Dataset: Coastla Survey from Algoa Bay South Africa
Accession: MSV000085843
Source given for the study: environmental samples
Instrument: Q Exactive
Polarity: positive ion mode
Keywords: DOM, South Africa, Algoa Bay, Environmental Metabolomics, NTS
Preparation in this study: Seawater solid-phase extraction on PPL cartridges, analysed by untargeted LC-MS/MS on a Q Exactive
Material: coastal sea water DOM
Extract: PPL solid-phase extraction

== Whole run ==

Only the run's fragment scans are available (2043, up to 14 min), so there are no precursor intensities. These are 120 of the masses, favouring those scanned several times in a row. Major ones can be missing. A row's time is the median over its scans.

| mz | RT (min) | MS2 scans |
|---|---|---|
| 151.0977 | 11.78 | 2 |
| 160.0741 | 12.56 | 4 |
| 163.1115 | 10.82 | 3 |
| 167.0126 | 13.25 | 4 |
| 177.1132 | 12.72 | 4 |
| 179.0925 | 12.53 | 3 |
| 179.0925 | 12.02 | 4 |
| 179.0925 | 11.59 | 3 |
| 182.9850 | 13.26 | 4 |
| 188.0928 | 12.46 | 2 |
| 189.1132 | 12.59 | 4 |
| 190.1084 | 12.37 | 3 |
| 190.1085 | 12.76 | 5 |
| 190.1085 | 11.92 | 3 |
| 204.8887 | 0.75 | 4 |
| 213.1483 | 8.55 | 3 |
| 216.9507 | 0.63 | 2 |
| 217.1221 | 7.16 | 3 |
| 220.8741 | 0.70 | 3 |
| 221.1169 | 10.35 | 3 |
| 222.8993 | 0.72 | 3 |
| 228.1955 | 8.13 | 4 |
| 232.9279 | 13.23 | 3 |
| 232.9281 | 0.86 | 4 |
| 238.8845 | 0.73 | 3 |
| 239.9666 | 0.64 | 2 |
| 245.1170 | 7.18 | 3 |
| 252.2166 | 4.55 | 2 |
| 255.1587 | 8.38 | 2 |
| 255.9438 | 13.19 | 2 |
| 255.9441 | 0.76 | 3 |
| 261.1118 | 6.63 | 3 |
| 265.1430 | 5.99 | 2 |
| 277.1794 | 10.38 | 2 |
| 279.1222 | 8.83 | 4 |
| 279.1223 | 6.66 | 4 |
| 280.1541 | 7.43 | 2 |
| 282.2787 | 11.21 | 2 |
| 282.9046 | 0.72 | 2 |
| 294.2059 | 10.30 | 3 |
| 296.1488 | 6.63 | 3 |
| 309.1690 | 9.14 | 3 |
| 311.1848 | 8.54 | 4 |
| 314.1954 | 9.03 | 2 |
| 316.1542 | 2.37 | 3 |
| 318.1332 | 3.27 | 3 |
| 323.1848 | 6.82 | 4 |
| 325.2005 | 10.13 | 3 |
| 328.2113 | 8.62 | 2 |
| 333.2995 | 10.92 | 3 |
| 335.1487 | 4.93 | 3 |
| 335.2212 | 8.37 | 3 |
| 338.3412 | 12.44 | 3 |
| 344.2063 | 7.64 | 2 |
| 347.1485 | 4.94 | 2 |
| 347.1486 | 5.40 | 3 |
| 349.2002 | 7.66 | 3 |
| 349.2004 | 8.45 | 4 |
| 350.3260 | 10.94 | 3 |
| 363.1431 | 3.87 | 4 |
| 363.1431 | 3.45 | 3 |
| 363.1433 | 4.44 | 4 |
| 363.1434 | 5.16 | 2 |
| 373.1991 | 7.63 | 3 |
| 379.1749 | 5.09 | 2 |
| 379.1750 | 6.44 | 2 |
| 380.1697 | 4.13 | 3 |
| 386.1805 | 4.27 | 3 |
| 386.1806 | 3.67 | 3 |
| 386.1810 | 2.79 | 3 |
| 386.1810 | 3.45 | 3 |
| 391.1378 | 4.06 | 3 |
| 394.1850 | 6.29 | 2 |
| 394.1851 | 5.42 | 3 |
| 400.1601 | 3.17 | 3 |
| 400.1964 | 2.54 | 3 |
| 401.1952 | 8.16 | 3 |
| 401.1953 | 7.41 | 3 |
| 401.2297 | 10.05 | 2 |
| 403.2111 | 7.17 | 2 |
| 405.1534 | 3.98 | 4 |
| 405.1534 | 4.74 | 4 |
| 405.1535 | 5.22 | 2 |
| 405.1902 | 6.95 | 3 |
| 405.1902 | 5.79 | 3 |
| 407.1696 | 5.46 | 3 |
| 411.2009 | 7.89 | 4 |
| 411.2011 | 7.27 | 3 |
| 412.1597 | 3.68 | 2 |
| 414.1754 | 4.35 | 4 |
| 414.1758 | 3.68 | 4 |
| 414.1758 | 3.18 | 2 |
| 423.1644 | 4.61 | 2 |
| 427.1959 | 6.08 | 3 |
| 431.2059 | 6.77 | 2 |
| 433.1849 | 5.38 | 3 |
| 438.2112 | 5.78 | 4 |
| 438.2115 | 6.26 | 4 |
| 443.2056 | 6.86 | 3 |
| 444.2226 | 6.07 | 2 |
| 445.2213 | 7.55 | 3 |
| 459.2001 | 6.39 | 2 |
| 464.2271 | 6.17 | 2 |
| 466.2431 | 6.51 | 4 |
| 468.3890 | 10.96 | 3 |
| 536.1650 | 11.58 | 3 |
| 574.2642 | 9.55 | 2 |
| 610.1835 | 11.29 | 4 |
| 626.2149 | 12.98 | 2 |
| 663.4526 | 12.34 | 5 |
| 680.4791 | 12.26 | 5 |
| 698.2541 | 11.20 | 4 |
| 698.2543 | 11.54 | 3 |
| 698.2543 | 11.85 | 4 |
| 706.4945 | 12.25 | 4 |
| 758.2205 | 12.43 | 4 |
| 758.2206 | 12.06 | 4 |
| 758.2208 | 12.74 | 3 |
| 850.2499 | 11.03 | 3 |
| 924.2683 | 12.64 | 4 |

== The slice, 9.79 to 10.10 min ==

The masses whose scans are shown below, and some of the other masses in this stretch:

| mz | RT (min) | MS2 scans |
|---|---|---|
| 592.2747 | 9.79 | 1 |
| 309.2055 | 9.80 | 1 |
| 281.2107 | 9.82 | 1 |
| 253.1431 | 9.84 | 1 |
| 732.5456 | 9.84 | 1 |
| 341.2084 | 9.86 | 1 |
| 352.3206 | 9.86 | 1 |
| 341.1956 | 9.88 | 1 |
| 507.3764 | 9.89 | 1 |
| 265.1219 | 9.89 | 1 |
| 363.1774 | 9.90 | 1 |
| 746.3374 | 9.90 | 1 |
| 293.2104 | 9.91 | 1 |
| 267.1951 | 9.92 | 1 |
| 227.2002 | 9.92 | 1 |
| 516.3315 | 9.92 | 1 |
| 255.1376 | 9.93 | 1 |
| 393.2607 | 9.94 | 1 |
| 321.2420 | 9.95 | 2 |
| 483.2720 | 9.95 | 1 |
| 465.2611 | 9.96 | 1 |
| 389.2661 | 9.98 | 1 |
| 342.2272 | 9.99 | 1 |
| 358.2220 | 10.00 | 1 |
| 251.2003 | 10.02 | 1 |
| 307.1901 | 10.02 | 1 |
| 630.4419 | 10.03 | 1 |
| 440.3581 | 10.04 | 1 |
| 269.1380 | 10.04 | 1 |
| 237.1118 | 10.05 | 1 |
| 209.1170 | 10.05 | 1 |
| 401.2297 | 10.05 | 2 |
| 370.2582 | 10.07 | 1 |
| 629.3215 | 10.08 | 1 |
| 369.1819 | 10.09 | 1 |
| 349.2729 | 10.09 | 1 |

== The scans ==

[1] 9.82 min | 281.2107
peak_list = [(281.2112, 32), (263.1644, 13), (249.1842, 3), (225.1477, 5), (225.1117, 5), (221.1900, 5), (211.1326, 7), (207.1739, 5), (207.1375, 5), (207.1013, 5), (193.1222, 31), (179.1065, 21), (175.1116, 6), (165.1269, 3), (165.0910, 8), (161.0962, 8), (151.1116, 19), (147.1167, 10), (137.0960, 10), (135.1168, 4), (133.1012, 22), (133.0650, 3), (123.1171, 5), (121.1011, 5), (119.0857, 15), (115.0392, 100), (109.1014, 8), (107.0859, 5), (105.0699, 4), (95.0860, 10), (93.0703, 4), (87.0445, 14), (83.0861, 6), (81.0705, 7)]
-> Ion formula C17H29O3+; adduct and structure open.

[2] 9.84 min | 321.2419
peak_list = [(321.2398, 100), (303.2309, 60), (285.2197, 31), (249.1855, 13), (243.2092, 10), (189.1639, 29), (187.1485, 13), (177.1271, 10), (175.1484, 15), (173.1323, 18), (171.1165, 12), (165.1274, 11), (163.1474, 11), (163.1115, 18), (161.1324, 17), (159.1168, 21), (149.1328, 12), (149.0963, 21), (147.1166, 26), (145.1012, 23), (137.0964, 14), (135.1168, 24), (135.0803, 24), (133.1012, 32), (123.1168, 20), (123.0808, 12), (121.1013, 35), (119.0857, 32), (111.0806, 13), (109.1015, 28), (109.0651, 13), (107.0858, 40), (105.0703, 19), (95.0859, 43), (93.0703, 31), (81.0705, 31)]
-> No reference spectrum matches. No confident formula. By mass alone: 121.1013 C9H13+, 119.0857 C9H11+, 107.0858 C8H11+, 95.0859 C7H11+, 81.0705 C6H9+.

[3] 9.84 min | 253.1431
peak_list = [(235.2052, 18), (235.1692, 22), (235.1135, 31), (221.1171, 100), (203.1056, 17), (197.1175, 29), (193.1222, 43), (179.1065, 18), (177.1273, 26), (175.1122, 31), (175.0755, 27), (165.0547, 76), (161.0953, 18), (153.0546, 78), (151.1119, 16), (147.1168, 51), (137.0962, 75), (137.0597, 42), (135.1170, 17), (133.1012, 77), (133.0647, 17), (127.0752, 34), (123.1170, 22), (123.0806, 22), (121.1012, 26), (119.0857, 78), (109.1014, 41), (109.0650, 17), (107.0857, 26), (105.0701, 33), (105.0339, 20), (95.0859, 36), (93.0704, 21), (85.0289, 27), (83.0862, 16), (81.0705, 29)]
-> Ion C14H21O4+, likely [M+H]+ of C14H20O4; structure open.

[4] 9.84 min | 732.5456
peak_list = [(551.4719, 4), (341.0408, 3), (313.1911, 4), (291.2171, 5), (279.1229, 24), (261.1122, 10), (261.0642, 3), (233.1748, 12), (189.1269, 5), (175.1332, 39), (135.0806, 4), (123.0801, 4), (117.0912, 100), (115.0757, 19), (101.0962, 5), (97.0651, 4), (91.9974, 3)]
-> Likely PPG (12), CC(O)COC(C)COC(C)COC(C)COC(C)COC(C)COC(C)COC(C)COC(C)COC(C)COC(C)COC(C)CO (C36H74O13, [M+NH4]+). Class: Organooxygen compounds.
Candidates for C36H74O13 [M+NH4]+, with the chance of each: PPG (12), CC(O)COC(C)COC(C)COC(C)COC(C)COC(C)COC(C)COC(C)COC(C)COC(C)COC(C)COC(C)CO: 0.86; something else: 0.14

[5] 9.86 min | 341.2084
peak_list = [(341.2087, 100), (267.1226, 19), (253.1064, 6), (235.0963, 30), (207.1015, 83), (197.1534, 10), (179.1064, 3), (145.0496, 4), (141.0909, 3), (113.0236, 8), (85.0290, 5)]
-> Ion C20H30NaO3+, likely [M+Na]+ of C20H30O3; structure open. A better scan would help confirm this.

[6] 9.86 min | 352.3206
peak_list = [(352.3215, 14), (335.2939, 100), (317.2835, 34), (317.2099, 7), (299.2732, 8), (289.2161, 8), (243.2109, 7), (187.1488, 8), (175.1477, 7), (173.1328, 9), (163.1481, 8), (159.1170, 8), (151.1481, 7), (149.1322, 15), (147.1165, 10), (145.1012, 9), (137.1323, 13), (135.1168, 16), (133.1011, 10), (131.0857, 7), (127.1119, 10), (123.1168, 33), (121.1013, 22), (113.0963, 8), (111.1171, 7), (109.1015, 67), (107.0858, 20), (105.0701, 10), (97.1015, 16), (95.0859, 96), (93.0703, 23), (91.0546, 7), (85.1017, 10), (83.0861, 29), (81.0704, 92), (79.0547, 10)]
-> Ion formula C22H42NO2+; adduct and structure open.

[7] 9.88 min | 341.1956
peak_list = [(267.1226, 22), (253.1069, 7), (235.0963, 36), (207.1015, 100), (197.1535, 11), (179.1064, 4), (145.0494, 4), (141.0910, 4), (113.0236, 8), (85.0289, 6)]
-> Ion C18H29O6+, likely [M+H]+ of C18H28O6; structure open.

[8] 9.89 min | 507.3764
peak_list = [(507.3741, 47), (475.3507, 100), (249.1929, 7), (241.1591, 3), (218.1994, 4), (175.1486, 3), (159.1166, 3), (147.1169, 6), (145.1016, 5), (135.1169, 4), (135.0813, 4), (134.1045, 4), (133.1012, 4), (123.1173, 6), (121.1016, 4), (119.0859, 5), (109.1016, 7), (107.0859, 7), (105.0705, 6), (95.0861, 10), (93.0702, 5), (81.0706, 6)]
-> Ion C27H52N2NaO5+, likely [M+Na]+ of C27H52N2O5; structure open.

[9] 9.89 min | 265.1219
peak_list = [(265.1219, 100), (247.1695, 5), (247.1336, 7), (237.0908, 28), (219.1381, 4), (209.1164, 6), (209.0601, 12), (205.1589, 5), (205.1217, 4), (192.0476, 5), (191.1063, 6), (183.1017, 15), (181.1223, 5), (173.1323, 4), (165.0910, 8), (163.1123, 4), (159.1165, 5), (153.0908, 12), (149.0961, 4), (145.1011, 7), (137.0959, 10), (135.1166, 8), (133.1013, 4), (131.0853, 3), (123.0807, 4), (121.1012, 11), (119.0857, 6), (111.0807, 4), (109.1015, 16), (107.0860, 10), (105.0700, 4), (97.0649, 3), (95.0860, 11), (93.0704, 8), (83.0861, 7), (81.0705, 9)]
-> Tentative composition C18H17O2+.

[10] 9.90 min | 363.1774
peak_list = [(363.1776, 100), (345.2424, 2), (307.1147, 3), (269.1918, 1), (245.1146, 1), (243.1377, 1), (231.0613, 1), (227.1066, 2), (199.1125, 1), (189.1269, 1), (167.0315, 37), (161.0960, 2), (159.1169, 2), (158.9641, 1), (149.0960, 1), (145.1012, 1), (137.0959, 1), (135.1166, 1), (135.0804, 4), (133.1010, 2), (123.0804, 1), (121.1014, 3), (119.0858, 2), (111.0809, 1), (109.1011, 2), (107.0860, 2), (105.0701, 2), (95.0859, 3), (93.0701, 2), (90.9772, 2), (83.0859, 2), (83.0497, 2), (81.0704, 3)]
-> Ion C18H28NaO6+, likely [M+Na]+ of C18H28O6; structure open.

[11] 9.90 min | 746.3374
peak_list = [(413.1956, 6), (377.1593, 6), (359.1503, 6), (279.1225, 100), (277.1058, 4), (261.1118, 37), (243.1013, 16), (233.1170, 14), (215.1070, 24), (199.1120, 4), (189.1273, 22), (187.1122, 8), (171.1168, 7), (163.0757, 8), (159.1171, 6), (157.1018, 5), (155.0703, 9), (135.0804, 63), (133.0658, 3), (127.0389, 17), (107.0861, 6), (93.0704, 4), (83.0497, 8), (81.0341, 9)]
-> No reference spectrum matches. No confident formula. By mass alone: 171.1168 C13H15+, 155.0703 C8H11O3+, 127.0389 C6H7O3+, 83.0497 C5H7O+, 81.0341 C5H5O+.

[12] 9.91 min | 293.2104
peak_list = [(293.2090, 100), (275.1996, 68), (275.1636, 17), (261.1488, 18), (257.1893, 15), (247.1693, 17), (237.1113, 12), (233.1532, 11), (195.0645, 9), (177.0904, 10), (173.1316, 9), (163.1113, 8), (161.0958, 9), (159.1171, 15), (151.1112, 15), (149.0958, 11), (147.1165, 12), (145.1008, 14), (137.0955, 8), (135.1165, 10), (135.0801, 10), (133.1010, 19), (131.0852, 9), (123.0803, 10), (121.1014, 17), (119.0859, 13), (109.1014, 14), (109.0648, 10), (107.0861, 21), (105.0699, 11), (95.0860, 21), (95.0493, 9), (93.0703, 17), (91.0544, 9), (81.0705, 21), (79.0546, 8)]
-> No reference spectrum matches. No confident formula. Mass differences fit 2 H2O to 257.1893, C2H6O to 247.1693. By mass alone: 121.1014 C9H13+, 107.0861 C8H11+, 95.0860 C7H11+, 93.0703 C7H9+, 81.0705 C6H9+.

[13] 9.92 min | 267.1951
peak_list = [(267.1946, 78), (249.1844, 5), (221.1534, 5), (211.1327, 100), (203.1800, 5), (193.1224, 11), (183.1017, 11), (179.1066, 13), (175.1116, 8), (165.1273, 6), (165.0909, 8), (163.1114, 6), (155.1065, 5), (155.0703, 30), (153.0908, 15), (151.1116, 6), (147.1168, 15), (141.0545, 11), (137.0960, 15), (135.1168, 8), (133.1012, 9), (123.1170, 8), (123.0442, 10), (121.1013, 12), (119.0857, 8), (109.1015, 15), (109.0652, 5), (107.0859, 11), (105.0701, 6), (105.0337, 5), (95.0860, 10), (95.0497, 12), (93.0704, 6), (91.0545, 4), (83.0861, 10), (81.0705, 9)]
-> Ion formula C16H27O3+; adduct and structure open.

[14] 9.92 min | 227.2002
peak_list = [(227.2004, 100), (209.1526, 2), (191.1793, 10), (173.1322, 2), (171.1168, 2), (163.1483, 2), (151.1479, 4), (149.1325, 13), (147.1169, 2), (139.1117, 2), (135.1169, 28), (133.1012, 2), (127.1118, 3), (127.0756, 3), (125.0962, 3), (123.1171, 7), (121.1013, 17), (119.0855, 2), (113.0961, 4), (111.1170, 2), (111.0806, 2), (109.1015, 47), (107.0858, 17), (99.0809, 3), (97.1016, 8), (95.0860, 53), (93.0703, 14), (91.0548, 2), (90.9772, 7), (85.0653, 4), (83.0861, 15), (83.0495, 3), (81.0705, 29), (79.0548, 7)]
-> Ion C14H27O2+, likely [M+H]+ of C14H26O2; structure open.

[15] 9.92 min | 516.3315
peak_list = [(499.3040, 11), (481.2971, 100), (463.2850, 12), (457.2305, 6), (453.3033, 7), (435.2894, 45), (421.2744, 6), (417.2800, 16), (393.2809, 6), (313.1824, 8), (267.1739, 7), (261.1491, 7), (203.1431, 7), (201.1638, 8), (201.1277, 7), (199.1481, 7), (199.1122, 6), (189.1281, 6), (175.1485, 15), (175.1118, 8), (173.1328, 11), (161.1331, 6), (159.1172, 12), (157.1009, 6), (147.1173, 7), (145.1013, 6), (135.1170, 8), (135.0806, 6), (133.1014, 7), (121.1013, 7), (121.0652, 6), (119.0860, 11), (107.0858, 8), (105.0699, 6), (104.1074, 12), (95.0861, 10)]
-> Ion formula C30H46NO6+; adduct and structure open.

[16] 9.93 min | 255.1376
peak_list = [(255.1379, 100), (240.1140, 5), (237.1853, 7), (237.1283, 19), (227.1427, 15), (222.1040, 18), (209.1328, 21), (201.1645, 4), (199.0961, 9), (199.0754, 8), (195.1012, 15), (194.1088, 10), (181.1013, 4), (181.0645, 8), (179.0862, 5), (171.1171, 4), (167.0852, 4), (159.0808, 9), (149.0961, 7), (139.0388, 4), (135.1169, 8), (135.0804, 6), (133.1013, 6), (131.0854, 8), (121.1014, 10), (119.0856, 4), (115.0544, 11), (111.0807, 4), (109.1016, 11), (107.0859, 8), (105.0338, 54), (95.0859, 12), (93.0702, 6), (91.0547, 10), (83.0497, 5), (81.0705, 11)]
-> Ion formula C17H19O2+; adduct and structure open.

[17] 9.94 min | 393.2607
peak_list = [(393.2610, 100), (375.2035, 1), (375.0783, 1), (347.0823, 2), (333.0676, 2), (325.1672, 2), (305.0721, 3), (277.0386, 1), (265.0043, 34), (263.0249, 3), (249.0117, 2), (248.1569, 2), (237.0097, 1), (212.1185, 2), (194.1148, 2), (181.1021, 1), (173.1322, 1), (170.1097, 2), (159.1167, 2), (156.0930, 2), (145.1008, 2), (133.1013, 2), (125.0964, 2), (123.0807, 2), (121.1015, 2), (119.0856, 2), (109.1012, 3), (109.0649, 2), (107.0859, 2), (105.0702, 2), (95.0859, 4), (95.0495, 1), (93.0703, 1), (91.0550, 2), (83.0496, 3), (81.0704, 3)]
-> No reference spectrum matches. No confident formula. By mass alone: 123.0807 C8H11O+, 109.1012 C8H13+, 95.0859 C7H11+, 83.0496 C5H7O+, 81.0704 C6H9+.

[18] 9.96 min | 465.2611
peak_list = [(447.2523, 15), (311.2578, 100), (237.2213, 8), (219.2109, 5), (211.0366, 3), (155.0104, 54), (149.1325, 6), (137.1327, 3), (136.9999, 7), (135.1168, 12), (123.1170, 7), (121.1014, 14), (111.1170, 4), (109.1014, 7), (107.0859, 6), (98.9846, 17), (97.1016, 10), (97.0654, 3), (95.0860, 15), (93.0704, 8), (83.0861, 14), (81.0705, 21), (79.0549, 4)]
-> Tentative composition C22H42O8P+.

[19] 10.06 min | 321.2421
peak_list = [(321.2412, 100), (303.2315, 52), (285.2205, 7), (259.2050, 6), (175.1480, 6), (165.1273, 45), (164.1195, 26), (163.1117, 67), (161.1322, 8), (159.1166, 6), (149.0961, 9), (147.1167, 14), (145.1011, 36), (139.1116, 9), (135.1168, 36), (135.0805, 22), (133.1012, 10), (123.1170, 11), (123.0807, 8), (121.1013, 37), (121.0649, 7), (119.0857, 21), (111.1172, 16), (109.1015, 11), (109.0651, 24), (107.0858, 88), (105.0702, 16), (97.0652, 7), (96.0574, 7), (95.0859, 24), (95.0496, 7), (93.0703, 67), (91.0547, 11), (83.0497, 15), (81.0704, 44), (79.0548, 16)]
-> Ion C20H33O3+, likely [M+H]+ of C20H32O3; structure open.
Candidates for C20H32O3 [M+H]+, with the chance of each: CC1=C(CCC(C)CC(=O)O)C2(C)CCCC(C)(C)C2C(=O)C1: 0.10; 11-(3,4-dimethyl-5-propylfuran-2-yl)undec-10-enoic acid, CCCc1oc(C=CCCCCCCCCC(=O)O)c(C)c1C: 0.07; something else: 0.83

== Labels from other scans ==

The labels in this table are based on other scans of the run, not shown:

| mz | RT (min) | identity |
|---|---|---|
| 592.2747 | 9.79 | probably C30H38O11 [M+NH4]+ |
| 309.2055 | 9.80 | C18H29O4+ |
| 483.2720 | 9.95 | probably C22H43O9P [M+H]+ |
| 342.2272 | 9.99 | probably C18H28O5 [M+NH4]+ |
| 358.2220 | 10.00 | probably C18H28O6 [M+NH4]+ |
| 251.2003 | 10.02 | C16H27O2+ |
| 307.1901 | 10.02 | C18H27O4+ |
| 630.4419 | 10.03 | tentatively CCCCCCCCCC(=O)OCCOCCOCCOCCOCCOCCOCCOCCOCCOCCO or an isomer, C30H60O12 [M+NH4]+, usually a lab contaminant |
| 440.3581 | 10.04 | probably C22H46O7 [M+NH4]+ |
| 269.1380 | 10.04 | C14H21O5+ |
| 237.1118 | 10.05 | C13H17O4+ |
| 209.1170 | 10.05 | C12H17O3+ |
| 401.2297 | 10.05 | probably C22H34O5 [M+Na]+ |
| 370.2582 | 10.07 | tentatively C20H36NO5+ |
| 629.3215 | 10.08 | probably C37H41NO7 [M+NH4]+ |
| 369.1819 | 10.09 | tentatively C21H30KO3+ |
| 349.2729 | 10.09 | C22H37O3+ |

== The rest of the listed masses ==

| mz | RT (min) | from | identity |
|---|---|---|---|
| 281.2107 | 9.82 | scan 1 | C17H29O3+ |
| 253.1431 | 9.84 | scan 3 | probably C14H20O4 [M+H]+ |
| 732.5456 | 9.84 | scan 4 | likely PPG (12), C36H74O13 [M+NH4]+, usually a lab contaminant |
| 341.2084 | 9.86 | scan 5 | probably C20H30O3 [M+Na]+ |
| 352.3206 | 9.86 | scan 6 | C22H42NO2+ |
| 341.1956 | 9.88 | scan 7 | probably C18H28O6 [M+H]+ |
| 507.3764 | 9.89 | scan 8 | probably C27H52N2O5 [M+Na]+ |
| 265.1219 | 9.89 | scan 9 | tentatively C18H17O2+ |
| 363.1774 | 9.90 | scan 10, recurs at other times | probably C18H28O6 [M+Na]+ (perhaps background, or a peak's tail) |
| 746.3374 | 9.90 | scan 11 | unknown |
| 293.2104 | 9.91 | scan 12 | unknown |
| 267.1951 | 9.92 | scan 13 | C16H27O3+ |
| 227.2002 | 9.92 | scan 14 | probably C14H26O2 [M+H]+ |
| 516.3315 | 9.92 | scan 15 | C30H46NO6+ |
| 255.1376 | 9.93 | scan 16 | C17H19O2+ |
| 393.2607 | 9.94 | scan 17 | unknown |
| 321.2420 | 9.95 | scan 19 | probably C20H32O3 [M+H]+ |
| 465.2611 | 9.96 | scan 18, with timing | probably [M+H-H2O]+ of the molecule that gives 483.2720 (C22H43O9P) |
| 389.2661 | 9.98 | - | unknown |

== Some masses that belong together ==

- At 9.95 min, 2 masses probably come from one molecule, C22H43O9P: 483.2720 [M+H]+ and 465.2611 [M+H-H2O]+.